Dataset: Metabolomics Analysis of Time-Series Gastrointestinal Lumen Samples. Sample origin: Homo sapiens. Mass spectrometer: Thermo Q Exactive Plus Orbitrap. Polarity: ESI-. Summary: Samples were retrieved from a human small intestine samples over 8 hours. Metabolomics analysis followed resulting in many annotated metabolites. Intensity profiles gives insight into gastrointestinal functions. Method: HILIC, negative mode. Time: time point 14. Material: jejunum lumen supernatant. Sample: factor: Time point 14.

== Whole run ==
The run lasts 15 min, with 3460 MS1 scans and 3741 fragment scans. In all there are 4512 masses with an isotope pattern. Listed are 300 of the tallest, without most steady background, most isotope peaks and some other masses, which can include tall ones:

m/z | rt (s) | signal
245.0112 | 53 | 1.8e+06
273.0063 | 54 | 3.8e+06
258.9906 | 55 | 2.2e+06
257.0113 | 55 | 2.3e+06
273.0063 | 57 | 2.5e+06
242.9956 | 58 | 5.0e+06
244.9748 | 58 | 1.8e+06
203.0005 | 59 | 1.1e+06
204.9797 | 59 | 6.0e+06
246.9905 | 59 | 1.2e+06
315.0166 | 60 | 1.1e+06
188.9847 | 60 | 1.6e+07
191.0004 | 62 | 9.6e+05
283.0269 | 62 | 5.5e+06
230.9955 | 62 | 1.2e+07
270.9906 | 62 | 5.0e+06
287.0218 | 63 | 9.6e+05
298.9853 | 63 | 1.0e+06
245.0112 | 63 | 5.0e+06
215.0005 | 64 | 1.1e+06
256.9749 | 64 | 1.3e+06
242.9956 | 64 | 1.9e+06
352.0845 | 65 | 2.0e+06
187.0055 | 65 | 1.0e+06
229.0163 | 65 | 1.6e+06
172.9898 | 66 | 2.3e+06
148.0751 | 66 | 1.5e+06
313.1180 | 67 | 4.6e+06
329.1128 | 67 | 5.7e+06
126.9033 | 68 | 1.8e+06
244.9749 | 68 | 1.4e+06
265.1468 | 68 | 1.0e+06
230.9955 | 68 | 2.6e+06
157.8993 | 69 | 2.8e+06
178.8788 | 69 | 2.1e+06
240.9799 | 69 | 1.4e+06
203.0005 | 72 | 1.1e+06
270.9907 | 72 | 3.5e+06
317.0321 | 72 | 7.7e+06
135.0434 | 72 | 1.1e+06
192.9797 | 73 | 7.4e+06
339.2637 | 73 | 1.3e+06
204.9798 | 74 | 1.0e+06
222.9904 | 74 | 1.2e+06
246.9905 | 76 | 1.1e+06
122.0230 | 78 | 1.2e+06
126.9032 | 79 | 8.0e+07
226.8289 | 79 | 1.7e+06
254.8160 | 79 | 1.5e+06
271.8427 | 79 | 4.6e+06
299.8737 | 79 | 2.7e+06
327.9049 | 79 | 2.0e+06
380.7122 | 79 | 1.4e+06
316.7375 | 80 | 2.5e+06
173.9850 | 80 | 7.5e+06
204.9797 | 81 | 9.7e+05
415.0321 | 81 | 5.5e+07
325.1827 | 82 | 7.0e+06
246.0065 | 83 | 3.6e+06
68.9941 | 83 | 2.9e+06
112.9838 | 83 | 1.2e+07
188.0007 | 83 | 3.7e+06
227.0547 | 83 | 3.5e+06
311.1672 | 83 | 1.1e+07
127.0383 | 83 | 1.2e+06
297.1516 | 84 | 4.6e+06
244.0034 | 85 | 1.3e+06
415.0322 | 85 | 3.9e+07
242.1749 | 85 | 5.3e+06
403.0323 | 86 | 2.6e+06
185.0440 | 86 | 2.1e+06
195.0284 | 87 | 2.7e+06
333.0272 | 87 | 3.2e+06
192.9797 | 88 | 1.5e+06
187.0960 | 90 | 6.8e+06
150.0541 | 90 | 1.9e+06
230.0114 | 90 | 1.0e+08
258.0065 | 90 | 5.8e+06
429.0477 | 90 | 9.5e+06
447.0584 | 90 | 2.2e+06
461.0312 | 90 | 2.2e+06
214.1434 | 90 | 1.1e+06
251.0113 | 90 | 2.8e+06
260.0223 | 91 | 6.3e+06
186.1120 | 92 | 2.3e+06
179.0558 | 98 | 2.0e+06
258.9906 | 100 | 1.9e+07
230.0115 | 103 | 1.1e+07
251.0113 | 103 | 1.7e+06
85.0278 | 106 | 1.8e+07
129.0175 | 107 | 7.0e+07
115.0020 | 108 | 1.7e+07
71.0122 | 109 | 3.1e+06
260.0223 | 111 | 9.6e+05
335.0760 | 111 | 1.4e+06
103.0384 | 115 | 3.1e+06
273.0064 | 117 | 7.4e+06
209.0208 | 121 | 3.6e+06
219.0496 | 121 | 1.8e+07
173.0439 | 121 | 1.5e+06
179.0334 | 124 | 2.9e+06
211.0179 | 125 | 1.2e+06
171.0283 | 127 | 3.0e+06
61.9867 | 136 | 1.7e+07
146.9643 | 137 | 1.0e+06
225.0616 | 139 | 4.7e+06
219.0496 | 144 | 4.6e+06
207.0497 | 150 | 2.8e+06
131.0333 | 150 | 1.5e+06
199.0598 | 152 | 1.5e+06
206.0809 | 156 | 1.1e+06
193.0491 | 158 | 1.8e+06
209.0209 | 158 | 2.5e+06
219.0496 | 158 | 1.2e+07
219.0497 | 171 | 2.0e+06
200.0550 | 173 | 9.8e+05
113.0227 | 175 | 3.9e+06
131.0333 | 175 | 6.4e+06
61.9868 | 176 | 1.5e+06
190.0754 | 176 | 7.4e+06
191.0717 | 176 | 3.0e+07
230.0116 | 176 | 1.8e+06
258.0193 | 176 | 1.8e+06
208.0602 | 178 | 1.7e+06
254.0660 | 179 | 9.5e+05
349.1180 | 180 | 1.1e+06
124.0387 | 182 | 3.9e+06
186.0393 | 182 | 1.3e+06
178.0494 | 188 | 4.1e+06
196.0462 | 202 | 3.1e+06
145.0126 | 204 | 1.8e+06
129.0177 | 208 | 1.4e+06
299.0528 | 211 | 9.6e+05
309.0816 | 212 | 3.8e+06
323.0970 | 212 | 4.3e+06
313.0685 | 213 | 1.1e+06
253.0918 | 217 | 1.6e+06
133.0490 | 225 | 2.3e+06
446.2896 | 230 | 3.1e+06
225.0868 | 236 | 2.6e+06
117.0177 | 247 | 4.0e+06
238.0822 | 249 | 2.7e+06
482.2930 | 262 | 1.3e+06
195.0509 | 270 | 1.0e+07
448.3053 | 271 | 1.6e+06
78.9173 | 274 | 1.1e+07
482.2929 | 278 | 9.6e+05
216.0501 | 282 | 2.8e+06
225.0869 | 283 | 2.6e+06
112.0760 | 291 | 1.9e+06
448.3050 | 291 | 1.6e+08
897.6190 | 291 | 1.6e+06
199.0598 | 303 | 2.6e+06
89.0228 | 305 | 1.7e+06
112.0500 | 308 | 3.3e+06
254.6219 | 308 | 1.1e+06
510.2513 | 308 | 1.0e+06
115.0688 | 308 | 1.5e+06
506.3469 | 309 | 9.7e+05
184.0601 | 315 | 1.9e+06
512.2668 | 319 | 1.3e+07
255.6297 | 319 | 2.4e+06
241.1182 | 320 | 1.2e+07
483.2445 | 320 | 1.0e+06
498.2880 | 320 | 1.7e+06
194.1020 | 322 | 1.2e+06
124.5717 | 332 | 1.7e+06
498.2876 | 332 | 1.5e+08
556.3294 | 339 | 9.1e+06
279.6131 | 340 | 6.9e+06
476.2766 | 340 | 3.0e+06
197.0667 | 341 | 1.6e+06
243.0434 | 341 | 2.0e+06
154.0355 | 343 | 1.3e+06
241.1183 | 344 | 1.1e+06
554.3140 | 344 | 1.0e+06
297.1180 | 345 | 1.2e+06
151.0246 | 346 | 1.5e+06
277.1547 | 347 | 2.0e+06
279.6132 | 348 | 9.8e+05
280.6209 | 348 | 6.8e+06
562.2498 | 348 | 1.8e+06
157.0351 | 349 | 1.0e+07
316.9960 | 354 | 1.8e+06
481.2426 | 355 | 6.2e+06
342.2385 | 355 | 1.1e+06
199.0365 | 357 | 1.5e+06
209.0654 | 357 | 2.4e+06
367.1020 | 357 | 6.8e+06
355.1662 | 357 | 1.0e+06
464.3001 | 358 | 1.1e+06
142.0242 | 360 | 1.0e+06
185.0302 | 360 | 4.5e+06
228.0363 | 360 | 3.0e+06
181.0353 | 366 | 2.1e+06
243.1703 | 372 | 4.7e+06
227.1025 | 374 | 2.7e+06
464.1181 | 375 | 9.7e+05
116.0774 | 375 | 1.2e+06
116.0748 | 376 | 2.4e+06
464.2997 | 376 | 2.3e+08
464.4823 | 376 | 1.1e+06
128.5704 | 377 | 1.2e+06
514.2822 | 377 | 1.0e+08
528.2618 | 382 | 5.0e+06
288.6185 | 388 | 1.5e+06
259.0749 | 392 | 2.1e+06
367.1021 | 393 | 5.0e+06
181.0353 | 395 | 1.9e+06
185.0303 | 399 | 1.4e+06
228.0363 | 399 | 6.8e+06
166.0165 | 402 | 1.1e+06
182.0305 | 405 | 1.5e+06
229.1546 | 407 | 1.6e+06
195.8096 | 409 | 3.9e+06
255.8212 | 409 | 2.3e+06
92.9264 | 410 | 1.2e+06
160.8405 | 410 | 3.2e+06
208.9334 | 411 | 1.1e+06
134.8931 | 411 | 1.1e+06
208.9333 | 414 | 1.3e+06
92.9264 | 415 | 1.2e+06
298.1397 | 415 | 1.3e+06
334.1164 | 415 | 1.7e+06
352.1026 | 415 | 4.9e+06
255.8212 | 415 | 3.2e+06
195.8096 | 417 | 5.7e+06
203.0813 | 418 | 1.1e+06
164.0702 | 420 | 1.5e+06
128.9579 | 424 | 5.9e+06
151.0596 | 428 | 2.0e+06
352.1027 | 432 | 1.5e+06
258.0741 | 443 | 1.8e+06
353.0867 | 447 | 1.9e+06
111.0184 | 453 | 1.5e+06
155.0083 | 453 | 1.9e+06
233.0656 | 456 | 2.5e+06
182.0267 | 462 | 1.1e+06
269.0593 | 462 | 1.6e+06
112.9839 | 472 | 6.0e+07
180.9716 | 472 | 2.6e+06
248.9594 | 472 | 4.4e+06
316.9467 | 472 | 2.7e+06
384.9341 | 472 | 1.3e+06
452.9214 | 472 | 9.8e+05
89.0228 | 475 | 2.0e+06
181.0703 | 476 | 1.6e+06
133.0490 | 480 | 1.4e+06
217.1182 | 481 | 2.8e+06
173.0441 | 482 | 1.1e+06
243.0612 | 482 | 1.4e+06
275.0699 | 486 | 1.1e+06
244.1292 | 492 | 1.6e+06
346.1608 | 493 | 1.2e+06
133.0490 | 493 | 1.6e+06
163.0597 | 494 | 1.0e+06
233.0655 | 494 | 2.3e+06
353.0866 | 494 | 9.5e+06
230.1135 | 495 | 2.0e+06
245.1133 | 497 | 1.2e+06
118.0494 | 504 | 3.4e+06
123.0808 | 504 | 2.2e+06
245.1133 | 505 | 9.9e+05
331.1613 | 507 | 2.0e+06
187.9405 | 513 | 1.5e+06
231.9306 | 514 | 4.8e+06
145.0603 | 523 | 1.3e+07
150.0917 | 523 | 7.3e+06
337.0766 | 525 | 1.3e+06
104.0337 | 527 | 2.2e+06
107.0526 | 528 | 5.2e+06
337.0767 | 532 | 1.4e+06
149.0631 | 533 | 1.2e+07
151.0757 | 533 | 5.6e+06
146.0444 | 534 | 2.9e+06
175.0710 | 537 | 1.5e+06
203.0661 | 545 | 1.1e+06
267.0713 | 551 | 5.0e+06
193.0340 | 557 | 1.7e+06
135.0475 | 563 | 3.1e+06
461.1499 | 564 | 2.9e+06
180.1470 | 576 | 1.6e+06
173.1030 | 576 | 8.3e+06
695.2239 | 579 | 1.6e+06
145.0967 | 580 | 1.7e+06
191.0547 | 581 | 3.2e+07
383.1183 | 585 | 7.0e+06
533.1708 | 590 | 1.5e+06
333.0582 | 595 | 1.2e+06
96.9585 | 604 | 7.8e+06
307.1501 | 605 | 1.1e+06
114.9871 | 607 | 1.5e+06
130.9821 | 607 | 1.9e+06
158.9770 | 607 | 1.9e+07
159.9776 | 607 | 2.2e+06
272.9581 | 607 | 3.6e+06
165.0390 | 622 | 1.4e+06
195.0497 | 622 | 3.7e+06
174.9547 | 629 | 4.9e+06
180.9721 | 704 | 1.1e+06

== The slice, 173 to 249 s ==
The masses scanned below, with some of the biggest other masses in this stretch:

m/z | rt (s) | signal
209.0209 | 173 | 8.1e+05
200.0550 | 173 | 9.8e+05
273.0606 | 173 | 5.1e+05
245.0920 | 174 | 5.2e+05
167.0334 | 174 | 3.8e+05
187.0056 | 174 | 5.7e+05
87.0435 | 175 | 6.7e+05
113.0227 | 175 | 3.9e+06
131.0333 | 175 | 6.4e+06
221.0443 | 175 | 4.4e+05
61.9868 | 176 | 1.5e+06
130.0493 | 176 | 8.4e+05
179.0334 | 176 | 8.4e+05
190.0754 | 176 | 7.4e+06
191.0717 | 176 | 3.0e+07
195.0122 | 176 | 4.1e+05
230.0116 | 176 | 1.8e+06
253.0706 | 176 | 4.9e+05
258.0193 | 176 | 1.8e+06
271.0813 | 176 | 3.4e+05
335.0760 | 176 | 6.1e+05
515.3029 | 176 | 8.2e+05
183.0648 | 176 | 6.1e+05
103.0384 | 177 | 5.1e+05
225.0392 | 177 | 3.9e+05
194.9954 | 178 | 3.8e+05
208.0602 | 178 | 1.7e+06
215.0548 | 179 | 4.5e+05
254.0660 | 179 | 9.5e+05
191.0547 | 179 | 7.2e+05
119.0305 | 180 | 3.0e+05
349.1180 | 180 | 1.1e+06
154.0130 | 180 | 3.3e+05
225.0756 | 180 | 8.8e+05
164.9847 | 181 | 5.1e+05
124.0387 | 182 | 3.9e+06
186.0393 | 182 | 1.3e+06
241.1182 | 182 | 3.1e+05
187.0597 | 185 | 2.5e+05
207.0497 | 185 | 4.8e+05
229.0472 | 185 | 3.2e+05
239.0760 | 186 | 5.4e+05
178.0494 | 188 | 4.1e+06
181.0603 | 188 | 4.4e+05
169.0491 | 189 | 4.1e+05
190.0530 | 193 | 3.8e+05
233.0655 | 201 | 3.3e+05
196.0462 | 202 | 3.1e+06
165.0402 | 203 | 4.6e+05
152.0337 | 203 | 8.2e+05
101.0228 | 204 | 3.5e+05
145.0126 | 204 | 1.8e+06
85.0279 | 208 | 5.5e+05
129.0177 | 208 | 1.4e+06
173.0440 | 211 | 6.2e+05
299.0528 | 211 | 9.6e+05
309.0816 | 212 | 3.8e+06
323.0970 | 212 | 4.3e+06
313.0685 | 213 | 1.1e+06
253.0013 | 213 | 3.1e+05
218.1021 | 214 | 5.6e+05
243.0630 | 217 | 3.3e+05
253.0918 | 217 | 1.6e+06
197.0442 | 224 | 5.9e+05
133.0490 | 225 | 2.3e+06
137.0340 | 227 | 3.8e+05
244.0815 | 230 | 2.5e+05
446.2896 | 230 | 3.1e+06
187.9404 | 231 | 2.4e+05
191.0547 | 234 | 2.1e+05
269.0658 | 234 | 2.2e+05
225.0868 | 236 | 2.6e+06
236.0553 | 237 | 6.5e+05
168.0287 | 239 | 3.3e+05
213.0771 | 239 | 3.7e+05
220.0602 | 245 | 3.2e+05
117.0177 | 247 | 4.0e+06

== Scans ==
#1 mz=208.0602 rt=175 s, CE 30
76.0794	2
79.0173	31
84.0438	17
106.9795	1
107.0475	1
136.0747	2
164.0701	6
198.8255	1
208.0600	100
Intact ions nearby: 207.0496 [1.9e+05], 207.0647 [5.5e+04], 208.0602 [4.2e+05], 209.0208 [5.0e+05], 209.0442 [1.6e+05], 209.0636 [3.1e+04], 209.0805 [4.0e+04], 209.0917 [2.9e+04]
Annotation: Tentative composition C10H10NO4-. (p = 0.64).
Peak assignments: 208.0600: precursor | 164.0701: C9H10NO2- | 136.0747: C8H10NO- | 84.0438: C4H6NO- | 79.0173: C5H3O-
Chance of each structure for C10H11NO4 [M-H]-: CN1CC23C=CC(O2)C(C(=O)O)C3C1=O, p=0.12 | 1-(furan-2-ylmethyl)-5-oxopyrrolidine-2-carboxylic acid, O=C(O)C1CCC(=O)N1Cc1ccco1, p=0.08 | other, p=0.80

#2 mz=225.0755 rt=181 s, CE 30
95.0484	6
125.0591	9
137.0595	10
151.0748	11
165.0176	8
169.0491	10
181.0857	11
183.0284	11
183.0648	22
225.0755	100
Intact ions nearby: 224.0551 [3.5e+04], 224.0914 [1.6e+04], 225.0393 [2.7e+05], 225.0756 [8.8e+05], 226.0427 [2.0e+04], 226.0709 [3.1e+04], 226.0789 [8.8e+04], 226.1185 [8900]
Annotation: C11H13O5-; most likely C11H14O5 as [M-H]-. No structure assigned. (p = 0.93).
Peak assignments: 225.0755: precursor | 183.0648: C9H11O4- | 183.0284: C8H7O5- | 181.0857: C10H13O3- | 169.0491: C8H9O4- | 165.0176: C8H5O4- | 151.0748: C9H11O2- | 137.0595: C8H9O2- | 125.0591: C7H9O2- | 95.0484: C6H7O-

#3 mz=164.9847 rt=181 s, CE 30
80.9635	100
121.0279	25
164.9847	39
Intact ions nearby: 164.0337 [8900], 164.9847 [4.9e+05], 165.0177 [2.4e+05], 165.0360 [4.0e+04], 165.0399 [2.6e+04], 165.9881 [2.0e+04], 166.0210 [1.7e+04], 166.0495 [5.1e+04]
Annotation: C4H5O5S-; most likely C4H6O5S as [M-H]-. No structure assigned. (p = 0.98).
Peak assignments: 164.9847: precursor | 80.9635: HO3S-
Chance of each structure for C4H6O5S [M-H]-: 5-oxooxolane-3-sulfonic acid, O=C1CC(S(=O)(=O)O)CO1, p=0.20 | 5-oxooxolane-2-sulfonic acid, O=C1CCC(S(=O)(=O)O)O1, p=0.10 | 2-oxooxolane-3-sulfonic acid, O=C1OCCC1S(=O)(=O)O, p=0.04 | other, p=0.66

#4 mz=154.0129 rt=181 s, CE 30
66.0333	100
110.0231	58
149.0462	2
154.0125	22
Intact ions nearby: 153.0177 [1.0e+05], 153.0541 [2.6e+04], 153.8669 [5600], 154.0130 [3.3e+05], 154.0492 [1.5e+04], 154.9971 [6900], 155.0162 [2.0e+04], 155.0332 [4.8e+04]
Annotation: C6H4NO4-; most likely C6H5NO4 as [M-H]-. No structure assigned. (p = 0.90).
Peak assignments: 154.0125: precursor | 110.0231: C5H4NO2- | 66.0333: C4H4N-
Chance of each structure for C6H5NO4 [M-H]-: Citrazinic acid, O=C(O)c1cc(O)[nH]c(=O)c1, p=0.14 | O=C(O)C1=CC(O)C(=O)N=C1 (in silico), p=0.03 | other, p=0.83

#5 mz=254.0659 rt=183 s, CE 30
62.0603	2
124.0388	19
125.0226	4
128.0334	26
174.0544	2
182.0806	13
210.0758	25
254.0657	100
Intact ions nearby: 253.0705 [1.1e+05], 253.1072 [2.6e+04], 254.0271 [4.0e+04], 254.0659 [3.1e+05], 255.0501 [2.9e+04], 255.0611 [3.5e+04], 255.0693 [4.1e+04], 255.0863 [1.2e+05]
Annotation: Ion formula C11H12NO6-; adduct and structure open. (p = 1.00). Class: Carboxylic acids and derivatives.
Peak assignments: 254.0657: precursor | 210.0758: C10H12NO4- | 182.0806: C9H12NO3- | 174.0544: C10H8NO2- | 128.0334: C5H6NO3- | 125.0226: C6H5O3- | 124.0388: C6H6NO2-

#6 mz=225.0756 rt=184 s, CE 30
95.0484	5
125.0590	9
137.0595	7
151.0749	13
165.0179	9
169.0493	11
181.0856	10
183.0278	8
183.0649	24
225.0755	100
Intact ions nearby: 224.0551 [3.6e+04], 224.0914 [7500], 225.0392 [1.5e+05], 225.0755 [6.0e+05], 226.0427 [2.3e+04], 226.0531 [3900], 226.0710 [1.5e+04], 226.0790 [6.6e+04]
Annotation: C11H13O5-; most likely C11H14O5 as [M-H]-. No structure assigned. (p = 0.93).
Peak assignments: 225.0755: precursor | 183.0649: C9H11O4- | 183.0278: C8H7O5- | 181.0856: C10H13O3- | 169.0493: C8H9O4- | 165.0179: C8H5O4- | 151.0749: C9H11O2- | 137.0595: C8H9O2- | 125.0590: C7H9O2- | 95.0484: C6H7O-

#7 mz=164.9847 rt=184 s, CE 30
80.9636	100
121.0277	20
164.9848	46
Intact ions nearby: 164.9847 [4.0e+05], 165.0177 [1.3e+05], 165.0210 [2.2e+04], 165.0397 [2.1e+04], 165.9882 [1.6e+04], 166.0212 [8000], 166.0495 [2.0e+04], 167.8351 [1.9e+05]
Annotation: C4H5O5S-; most likely C4H6O5S as [M-H]-. No structure assigned. (p = 0.98).
Peak assignments: 164.9848: precursor | 80.9636: HO3S-
Chance of each structure for C4H6O5S [M-H]-: 5-oxooxolane-3-sulfonic acid, O=C1CC(S(=O)(=O)O)CO1, p=0.20 | 5-oxooxolane-2-sulfonic acid, O=C1CCC(S(=O)(=O)O)O1, p=0.10 | 2-oxooxolane-3-sulfonic acid, O=C1OCCC1S(=O)(=O)O, p=0.04 | other, p=0.66

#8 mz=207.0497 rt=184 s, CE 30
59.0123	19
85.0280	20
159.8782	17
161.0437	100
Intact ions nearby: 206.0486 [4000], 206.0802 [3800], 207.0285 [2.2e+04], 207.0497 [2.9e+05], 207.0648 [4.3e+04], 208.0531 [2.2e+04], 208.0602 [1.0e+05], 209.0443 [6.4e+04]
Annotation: Ion formula C7H11O7-; adduct and structure open. (p = 0.98).
Peak assignments: 161.0437: C6H9O5- | 85.0280: C4H5O2- | 59.0123: C2H3O2-

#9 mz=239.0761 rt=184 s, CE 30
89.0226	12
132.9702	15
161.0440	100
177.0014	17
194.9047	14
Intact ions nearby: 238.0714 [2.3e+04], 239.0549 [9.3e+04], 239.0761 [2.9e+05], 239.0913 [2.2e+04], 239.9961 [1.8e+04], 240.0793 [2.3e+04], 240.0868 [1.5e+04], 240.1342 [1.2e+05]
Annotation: Ion formula C8H15O8-; adduct and structure open. (p = 0.91).
Peak assignments: 177.0014: C5H5O7- | 161.0440: C6H9O5- | 89.0226: C3H5O3-
Chance of each structure: methyl 2-deoxy-d-gluconate, COC(=O)CC(O)C(O)C(O)CO as [M+HCOO]-, p=0.12 | 2,3,4,5,6-pentahydroxy-2,5-bis(hydroxymethyl)hexanal, O=CC(O)(CO)C(O)C(O)C(O)(CO)CO as [M-H]-, p=0.07 | other, p=0.81

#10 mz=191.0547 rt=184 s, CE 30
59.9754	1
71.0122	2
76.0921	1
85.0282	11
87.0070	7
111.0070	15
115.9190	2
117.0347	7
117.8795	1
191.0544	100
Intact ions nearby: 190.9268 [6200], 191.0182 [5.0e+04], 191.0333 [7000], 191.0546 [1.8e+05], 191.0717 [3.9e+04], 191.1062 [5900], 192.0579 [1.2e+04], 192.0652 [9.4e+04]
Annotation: Ion formula C7H11O6-; adduct and structure open. (p = 0.91).
Peak assignments: 191.0544: precursor | 111.0070: C5H3O3- | 87.0070: C3H3O3- | 85.0282: C4H5O2- | 71.0122: C3H3O2-

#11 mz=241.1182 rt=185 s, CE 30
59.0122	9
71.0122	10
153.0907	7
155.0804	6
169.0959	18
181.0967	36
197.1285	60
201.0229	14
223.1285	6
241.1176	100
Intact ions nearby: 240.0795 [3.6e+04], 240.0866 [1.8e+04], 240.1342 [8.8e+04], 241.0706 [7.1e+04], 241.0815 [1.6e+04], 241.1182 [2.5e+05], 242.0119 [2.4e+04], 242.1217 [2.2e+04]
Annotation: Ion formula C11H17N2O4-; adduct and structure open. (p = 1.00).
Peak assignments: 241.1176: precursor | 197.1285: C10H17N2O2- | 181.0967: C9H13N2O2- | 169.0959: C8H13N2O2- | 155.0804: C7H11N2O2- | 153.0907: C9H13O2- | 71.0122: C3H3O2-

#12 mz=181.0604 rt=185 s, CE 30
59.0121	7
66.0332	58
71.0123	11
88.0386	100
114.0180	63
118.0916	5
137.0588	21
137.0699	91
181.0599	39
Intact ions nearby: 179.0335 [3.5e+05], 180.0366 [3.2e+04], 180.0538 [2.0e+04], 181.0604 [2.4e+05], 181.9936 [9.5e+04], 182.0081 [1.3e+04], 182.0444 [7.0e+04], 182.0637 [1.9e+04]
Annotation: C8H9N2O3-; most likely C8H10N2O3 as [M-H]-. No structure assigned. (p = 0.86).
Peak assignments: 181.0599: precursor | 137.0699: C7H9N2O- | 114.0180: C4H4NO3- | 88.0386: C3H6NO2- | 71.0123: C3H3O2- | 66.0332: C4H4N-
Chance of each structure for C8H10N2O3 [M-H]-: 2-(1H-pyrrole-2-carbonylamino)propanoic acid, CC(NC(=O)c1ccc[nH]1)C(=O)O, p=0.06 | 2-(1H-pyrrole-3-carbonylamino)propanoic acid, CC(NC(=O)c1cc[nH]c1)C(=O)O (in silico), p=0.04 | other, p=0.90

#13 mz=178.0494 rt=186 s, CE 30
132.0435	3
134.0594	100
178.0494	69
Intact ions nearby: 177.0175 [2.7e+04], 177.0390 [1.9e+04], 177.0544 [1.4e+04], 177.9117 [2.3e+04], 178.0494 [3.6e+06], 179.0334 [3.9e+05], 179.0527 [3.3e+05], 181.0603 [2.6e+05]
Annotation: C9H8NO3-; most likely C9H9NO3 as [M-H]-. No structure assigned. (p = 0.98).
Peak assignments: 178.0494: precursor | 134.0594: C8H8NO-
Chance of each structure for C9H9NO3 [M-H]-: Hippuric acid, O=C(O)CNC(=O)c1ccccc1, p=0.14 | 4-Acetamidobenzoic acid, CC(=O)Nc1ccc(C(=O)O)cc1, p=0.10 | other, p=0.76

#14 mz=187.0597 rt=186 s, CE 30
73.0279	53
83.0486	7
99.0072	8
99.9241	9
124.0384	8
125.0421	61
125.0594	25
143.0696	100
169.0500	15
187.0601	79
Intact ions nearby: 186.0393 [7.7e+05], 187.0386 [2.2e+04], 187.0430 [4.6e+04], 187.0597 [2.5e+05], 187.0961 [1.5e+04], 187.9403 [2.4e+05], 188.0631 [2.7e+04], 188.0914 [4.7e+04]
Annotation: C8H11O5-; most likely C8H12O5 as [M-H]-. No structure assigned. (p = 0.87).
Peak assignments: 187.0601: precursor | 169.0500: C8H9O4- | 143.0696: C7H11O3- | 125.0594: C7H9O2- | 99.0072: C4H3O3- | 83.0486: C5H7O- | 73.0279: C3H5O2-

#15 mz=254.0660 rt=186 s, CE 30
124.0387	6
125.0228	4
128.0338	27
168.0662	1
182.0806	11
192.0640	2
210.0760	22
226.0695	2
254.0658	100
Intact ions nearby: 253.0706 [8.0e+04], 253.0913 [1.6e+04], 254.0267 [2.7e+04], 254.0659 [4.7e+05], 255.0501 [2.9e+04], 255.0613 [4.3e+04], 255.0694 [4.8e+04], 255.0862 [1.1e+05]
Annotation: Ion formula C11H12NO6-; adduct and structure open. (p = 1.00). Class: Carboxylic acids and derivatives.
Peak assignments: 254.0658: precursor | 226.0695: C10H12NO5- | 210.0760: C10H12NO4- | 192.0640: C10H10NO3- | 182.0806: C9H12NO3- | 128.0338: C5H6NO3- | 125.0228: C6H5O3- | 124.0387: C6H6NO2-

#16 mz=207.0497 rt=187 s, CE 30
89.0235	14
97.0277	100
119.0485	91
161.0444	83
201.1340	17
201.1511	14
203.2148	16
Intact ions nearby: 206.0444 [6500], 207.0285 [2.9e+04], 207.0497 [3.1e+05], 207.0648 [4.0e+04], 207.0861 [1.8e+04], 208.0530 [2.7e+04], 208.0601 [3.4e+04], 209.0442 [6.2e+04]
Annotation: Tentative composition C7H11O7-. (p = 0.84).
Peak assignments: 161.0444: C6H9O5- | 97.0277: C5H5O2- | 89.0235: C3H5O3-

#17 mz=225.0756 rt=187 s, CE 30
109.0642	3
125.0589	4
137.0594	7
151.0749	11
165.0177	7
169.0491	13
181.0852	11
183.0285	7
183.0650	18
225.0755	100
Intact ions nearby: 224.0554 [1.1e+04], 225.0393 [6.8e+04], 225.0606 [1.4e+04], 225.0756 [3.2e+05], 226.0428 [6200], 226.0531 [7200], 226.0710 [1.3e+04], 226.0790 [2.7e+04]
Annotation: Ion formula C11H13O5-; adduct and structure open. (p = 1.00).
Peak assignments: 225.0755: precursor | 183.0650: C9H11O4- | 183.0285: C8H7O5- | 181.0852: C10H13O3- | 169.0491: C8H9O4- | 165.0177: C8H5O4- | 151.0749: C9H11O2- | 137.0594: C8H9O2- | 125.0589: C7H9O2- | 109.0642: C7H9O-

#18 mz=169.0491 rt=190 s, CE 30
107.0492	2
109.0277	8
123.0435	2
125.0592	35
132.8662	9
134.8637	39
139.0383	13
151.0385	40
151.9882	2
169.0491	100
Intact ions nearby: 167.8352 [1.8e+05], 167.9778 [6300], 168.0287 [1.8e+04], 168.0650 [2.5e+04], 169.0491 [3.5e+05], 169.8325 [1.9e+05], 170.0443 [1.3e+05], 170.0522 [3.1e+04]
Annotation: Ion formula C8H9O4-; adduct and structure open. (p = 0.91).
Peak assignments: 169.0491: precursor | 151.0385: C8H7O3- | 139.0383: C7H7O3- | 125.0592: C7H9O2- | 123.0435: C7H7O2- | 109.0277: C6H5O2- | 107.0492: C7H7O-

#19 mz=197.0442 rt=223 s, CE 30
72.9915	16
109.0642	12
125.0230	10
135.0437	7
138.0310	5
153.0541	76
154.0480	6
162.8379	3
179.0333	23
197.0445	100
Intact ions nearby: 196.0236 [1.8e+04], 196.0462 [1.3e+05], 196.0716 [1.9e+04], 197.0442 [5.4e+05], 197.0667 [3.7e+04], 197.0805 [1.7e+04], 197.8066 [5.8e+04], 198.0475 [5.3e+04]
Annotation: Ion formula C9H9O5-; adduct and structure open. (p = 1.00).
Peak assignments: 197.0445: precursor | 179.0333: C9H7O4- | 153.0541: C8H9O3- | 135.0437: C8H7O2- | 125.0230: C6H5O3- | 109.0642: C7H9O- | 72.9915: C2HO3-

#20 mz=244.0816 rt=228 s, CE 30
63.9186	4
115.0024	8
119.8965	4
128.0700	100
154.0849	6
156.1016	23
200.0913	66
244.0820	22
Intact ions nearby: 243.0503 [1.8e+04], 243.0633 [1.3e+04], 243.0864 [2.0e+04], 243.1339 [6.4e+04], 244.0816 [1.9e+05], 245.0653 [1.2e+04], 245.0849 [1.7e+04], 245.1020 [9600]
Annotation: Ion formula C10H14NO6-; adduct and structure open. (p = 1.00). Class: Carboxylic acids and derivatives.
Peak assignments: 244.0820: precursor | 200.0913: C9H14NO4- | 156.1016: C8H14NO2- | 154.0849: C8H12NO2- | 128.0700: C6H10NO2- | 115.0024: C4H3O4-

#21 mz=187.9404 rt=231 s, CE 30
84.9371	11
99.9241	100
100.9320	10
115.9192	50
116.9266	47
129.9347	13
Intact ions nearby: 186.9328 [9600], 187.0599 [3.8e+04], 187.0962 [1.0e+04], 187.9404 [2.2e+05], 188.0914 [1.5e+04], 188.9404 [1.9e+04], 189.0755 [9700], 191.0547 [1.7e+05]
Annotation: Likely inorganic or metal-containing ion. (p = 0.80)

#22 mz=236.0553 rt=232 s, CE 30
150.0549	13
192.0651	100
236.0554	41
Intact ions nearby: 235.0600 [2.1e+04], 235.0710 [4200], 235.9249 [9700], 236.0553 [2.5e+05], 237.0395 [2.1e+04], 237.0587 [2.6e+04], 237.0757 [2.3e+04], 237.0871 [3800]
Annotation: C11H10NO5-; most likely C11H11NO5 as [M-H]-. No structure assigned. (p = 0.90).
Peak assignments: 236.0554: precursor | 192.0651: C10H10NO3- | 150.0549: C8H8NO2-
Chance of each structure for C11H11NO5 [M-H]-: 5-acetamido-2-acetyloxybenzoic acid, CC(=O)Nc1ccc(OC(C)=O)c(C(=O)O)c1, p=0.07 | 2-acetamido-3-(3,4-dihydroxyphenyl)prop-2-enoic acid, CC(=O)NC(=Cc1ccc(O)c(O)c1)C(=O)O, p=0.03 | other, p=0.90

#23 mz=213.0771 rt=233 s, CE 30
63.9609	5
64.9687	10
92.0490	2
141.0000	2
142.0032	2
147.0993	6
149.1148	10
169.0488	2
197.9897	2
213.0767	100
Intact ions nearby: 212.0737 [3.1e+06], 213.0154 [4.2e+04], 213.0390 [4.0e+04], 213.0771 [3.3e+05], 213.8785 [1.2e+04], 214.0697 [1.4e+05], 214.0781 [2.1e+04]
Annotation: Fragments with one fitting formula: 92.0490 C6H6N-. Formula: undetermined. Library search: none.

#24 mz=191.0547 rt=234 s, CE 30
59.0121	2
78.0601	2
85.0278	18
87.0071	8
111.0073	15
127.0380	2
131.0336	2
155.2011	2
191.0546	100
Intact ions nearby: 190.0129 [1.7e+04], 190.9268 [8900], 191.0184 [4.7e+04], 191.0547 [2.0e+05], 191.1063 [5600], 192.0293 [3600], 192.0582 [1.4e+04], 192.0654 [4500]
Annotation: Tentative composition C7H11O6-. (p = 0.50).
Peak assignments: 191.0546: precursor | 131.0336: C5H7O4- | 127.0380: C6H7O3- | 111.0073: C5H3O3- | 87.0071: C3H3O3- | 85.0278: C4H5O2-

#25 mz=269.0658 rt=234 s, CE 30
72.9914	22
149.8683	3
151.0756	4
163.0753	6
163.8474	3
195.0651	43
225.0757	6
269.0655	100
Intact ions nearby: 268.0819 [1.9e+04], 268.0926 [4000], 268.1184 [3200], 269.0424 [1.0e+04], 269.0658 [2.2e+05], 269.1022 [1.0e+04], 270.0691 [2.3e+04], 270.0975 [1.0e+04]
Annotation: Ion formula C12H13O7-; adduct and structure open. (p = 0.97).
Peak assignments: 269.0655: precursor | 225.0757: C11H13O5- | 195.0651: C10H11O4- | 163.0753: C10H11O2- | 151.0756: C9H11O2- | 72.9914: C2HO3-

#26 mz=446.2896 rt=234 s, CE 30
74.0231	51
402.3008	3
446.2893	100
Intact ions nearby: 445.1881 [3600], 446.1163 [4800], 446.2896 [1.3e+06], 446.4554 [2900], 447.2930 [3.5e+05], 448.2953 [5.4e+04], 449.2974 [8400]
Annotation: Tentative composition C26H40NO5-. (p = 0.62).
Peak assignments: 446.2893: precursor | 74.0231: C2H4NO2-
Chance of each structure for C26H41NO5 [M-H]-: 7-oxo-glycolithocholate, CC(CCC(=O)NCC(=O)O)C1CCC2C3C(=O)CC4CC(O)CCC4(C)C3CCC12C, p=0.21 | CC(CCC(=O)NCC(=O)O)C1CCC2C3CCC4CC(=O)CCC4(C)C3CC(O)C12C (in silico), p=0.04 | other, p=0.75

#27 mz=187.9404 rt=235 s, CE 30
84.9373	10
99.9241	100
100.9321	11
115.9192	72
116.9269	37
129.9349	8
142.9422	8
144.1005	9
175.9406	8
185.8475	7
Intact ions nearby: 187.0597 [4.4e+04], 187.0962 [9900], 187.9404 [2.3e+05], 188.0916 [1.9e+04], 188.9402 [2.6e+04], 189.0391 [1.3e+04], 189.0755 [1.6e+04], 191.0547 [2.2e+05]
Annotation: Likely inorganic or metal-containing ion. (p = 0.80)

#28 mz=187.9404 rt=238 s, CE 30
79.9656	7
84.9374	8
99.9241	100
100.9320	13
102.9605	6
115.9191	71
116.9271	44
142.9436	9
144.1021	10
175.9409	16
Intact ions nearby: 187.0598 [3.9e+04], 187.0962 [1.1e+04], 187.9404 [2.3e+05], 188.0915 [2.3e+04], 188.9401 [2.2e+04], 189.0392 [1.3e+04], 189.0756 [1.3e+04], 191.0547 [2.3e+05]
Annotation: Likely inorganic or metal-containing ion. (p = 0.80)

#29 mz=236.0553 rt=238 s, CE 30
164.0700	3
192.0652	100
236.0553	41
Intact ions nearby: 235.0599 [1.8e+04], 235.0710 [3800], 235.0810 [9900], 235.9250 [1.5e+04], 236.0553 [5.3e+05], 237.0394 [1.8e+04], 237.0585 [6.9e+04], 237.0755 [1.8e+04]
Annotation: Tentatively O=C(CN1C(=O)CCC1C(=O)O)c1ccco1 (C11H11NO5, [M-H]-). (p = 0.54).
Peak assignments: 236.0553: precursor | 192.0652: C10H10NO3-
Chance of each structure for C11H11NO5 [M-H]-: O=C(CN1C(=O)CCC1C(=O)O)c1ccco1, p=0.54 | 5-[(2,6-dioxopiperidin-1-yl)methyl]furan-2-carboxylic acid, O=C(O)c1ccc(CN2C(=O)CCCC2=O)o1, p=0.03 | other, p=0.43

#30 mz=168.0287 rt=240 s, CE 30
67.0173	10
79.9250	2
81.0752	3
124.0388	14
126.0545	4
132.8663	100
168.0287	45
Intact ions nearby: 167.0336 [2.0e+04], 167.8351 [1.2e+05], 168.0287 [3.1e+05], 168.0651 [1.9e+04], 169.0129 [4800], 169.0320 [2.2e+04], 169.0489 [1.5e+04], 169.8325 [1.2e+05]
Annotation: Ion formula C7H6NO4-; adduct and structure open. Some main peaks are unassigned, so the spectrum may be mixed.

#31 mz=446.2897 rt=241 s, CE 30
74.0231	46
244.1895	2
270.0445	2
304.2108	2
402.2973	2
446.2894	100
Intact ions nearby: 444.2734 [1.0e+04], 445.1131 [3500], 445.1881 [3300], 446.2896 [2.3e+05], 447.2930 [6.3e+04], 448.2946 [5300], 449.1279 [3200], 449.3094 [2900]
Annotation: Tentative composition C26H40NO5-. (p = 0.62).
Peak assignments: 446.2894: precursor | 304.2108: C15H30NO5- | 74.0231: C2H4NO2-
Chance of each structure for C26H41NO5 [M-H]-: 7-oxo-glycolithocholate, CC(CCC(=O)NCC(=O)O)C1CCC2C3C(=O)CC4CC(O)CCC4(C)C3CCC12C, p=0.21 | CC(CCC(=O)NCC(=O)O)C1CCC2C3CCC4CC(=O)CCC4(C)C3CC(O)C12C (in silico), p=0.04 | other, p=0.75

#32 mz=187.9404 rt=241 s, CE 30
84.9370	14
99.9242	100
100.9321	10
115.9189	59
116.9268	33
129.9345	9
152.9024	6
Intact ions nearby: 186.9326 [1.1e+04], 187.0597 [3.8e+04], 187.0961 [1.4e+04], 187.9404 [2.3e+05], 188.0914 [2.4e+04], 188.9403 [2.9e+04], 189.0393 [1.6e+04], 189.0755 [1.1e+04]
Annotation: Likely inorganic or metal-containing ion. (p = 0.80)

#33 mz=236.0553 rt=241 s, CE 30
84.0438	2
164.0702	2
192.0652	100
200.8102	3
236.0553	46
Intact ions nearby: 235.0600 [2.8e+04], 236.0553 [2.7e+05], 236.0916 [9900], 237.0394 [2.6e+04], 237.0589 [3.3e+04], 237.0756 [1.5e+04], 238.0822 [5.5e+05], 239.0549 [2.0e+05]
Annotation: Tentatively O=C(CN1C(=O)CCC1C(=O)O)c1ccco1 (C11H11NO5, [M-H]-). (p = 0.55).
Peak assignments: 236.0553: precursor | 192.0652: C10H10NO3-
Chance of each structure for C11H11NO5 [M-H]-: O=C(CN1C(=O)CCC1C(=O)O)c1ccco1, p=0.55 | 5-[(2,6-dioxopiperidin-1-yl)methyl]furan-2-carboxylic acid, O=C(O)c1ccc(CN2C(=O)CCCC2=O)o1, p=0.03 | other, p=0.42

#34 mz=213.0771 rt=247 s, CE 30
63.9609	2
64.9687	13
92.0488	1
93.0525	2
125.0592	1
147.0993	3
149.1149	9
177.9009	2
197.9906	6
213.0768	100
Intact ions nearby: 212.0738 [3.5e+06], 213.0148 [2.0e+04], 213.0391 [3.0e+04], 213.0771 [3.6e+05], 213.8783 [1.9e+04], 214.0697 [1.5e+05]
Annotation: Formula: undetermined. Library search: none.

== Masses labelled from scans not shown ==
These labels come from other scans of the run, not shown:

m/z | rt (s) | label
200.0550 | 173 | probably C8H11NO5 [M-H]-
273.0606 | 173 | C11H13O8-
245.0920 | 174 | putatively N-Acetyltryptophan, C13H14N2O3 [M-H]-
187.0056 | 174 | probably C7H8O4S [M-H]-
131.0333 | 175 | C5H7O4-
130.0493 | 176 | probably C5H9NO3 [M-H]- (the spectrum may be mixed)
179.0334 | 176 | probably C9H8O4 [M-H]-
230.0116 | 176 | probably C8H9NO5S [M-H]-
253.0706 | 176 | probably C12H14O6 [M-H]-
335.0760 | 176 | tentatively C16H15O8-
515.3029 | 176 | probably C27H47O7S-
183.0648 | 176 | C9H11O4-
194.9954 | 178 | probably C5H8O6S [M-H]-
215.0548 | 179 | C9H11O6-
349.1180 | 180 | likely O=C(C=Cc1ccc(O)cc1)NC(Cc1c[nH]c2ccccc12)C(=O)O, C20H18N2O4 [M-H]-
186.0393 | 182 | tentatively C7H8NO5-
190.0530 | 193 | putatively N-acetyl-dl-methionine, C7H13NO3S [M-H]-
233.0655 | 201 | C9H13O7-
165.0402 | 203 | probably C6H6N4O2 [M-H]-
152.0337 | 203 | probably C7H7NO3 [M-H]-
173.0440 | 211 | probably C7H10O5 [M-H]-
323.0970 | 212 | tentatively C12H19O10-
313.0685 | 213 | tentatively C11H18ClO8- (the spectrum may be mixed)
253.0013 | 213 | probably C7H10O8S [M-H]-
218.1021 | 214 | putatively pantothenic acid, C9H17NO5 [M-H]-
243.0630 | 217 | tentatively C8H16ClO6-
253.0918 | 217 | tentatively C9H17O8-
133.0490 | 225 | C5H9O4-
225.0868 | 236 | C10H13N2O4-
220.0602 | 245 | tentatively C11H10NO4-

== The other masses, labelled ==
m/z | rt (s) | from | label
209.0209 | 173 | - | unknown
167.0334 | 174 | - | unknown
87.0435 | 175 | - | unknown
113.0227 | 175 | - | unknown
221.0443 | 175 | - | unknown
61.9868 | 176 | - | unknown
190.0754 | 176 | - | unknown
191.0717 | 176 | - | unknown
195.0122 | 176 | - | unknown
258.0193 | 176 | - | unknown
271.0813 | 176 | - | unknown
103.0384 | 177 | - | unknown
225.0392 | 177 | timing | probably [M+HCOO]- of the molecule that gives 179.0334 (C9H8O4)
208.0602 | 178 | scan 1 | tentatively C10H10NO4-
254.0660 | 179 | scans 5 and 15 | C11H12NO6-
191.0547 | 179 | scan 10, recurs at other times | C7H11O6- (perhaps background, or a peak's tail)
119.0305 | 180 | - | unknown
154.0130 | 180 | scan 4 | probably C6H5NO4 [M-H]-
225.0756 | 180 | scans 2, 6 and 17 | probably C11H14O5 [M-H]-
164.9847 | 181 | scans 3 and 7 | probably C4H6O5S [M-H]-
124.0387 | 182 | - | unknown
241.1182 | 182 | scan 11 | C11H17N2O4-
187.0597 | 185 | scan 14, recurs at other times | probably C8H12O5 [M-H]- (perhaps background, or a peak's tail)
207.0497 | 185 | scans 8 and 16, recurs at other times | C7H11O7- (perhaps background, or a peak's tail)
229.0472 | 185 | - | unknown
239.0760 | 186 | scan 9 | C8H15O8-
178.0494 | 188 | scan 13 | probably C9H9NO3 [M-H]-
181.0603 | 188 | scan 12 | probably C8H10N2O3 [M-H]-
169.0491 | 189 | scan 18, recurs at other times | C8H9O4- (perhaps background, or a peak's tail)
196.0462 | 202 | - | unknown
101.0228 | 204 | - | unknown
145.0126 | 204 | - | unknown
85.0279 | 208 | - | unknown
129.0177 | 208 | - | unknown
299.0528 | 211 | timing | probably [M+Cl]- of the molecule that gives 323.0970 (tentatively C10H16O8)
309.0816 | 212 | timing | probably [M+HCOO]- of the molecule that gives 323.0970 (tentatively C10H16O8)
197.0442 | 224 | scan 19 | C9H9O5-
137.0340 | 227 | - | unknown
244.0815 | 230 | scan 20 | C10H14NO6-
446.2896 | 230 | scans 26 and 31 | tentatively C26H40NO5-
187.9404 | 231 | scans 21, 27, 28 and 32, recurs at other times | probably an inorganic or metal-containing ion (perhaps background, or a peak's tail)
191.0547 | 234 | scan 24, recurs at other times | tentatively C7H11O6- (perhaps background, or a peak's tail)
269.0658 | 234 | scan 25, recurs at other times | C12H13O7- (perhaps background, or a peak's tail)
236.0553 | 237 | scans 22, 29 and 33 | tentatively O=C(CN1C(=O)CCC1C(=O)O)c1ccco1, C11H11NO5 [M-H]-
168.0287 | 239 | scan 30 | probably C7H6NO4- (the spectrum may be mixed)
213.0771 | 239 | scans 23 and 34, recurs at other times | unknown (perhaps background, or a peak's tail)
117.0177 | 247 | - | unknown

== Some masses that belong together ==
- At 176 s, 2 masses probably come from one molecule, C9H8O4: 179.0334 [M-H]- and 225.0392 [M+HCOO]-.
- At 212 s, 3 masses probably come from one molecule, C10H16O8: 323.0970 [M+CH3COO]-, 309.0816 [M+HCOO]- and 299.0528 [M+Cl]-.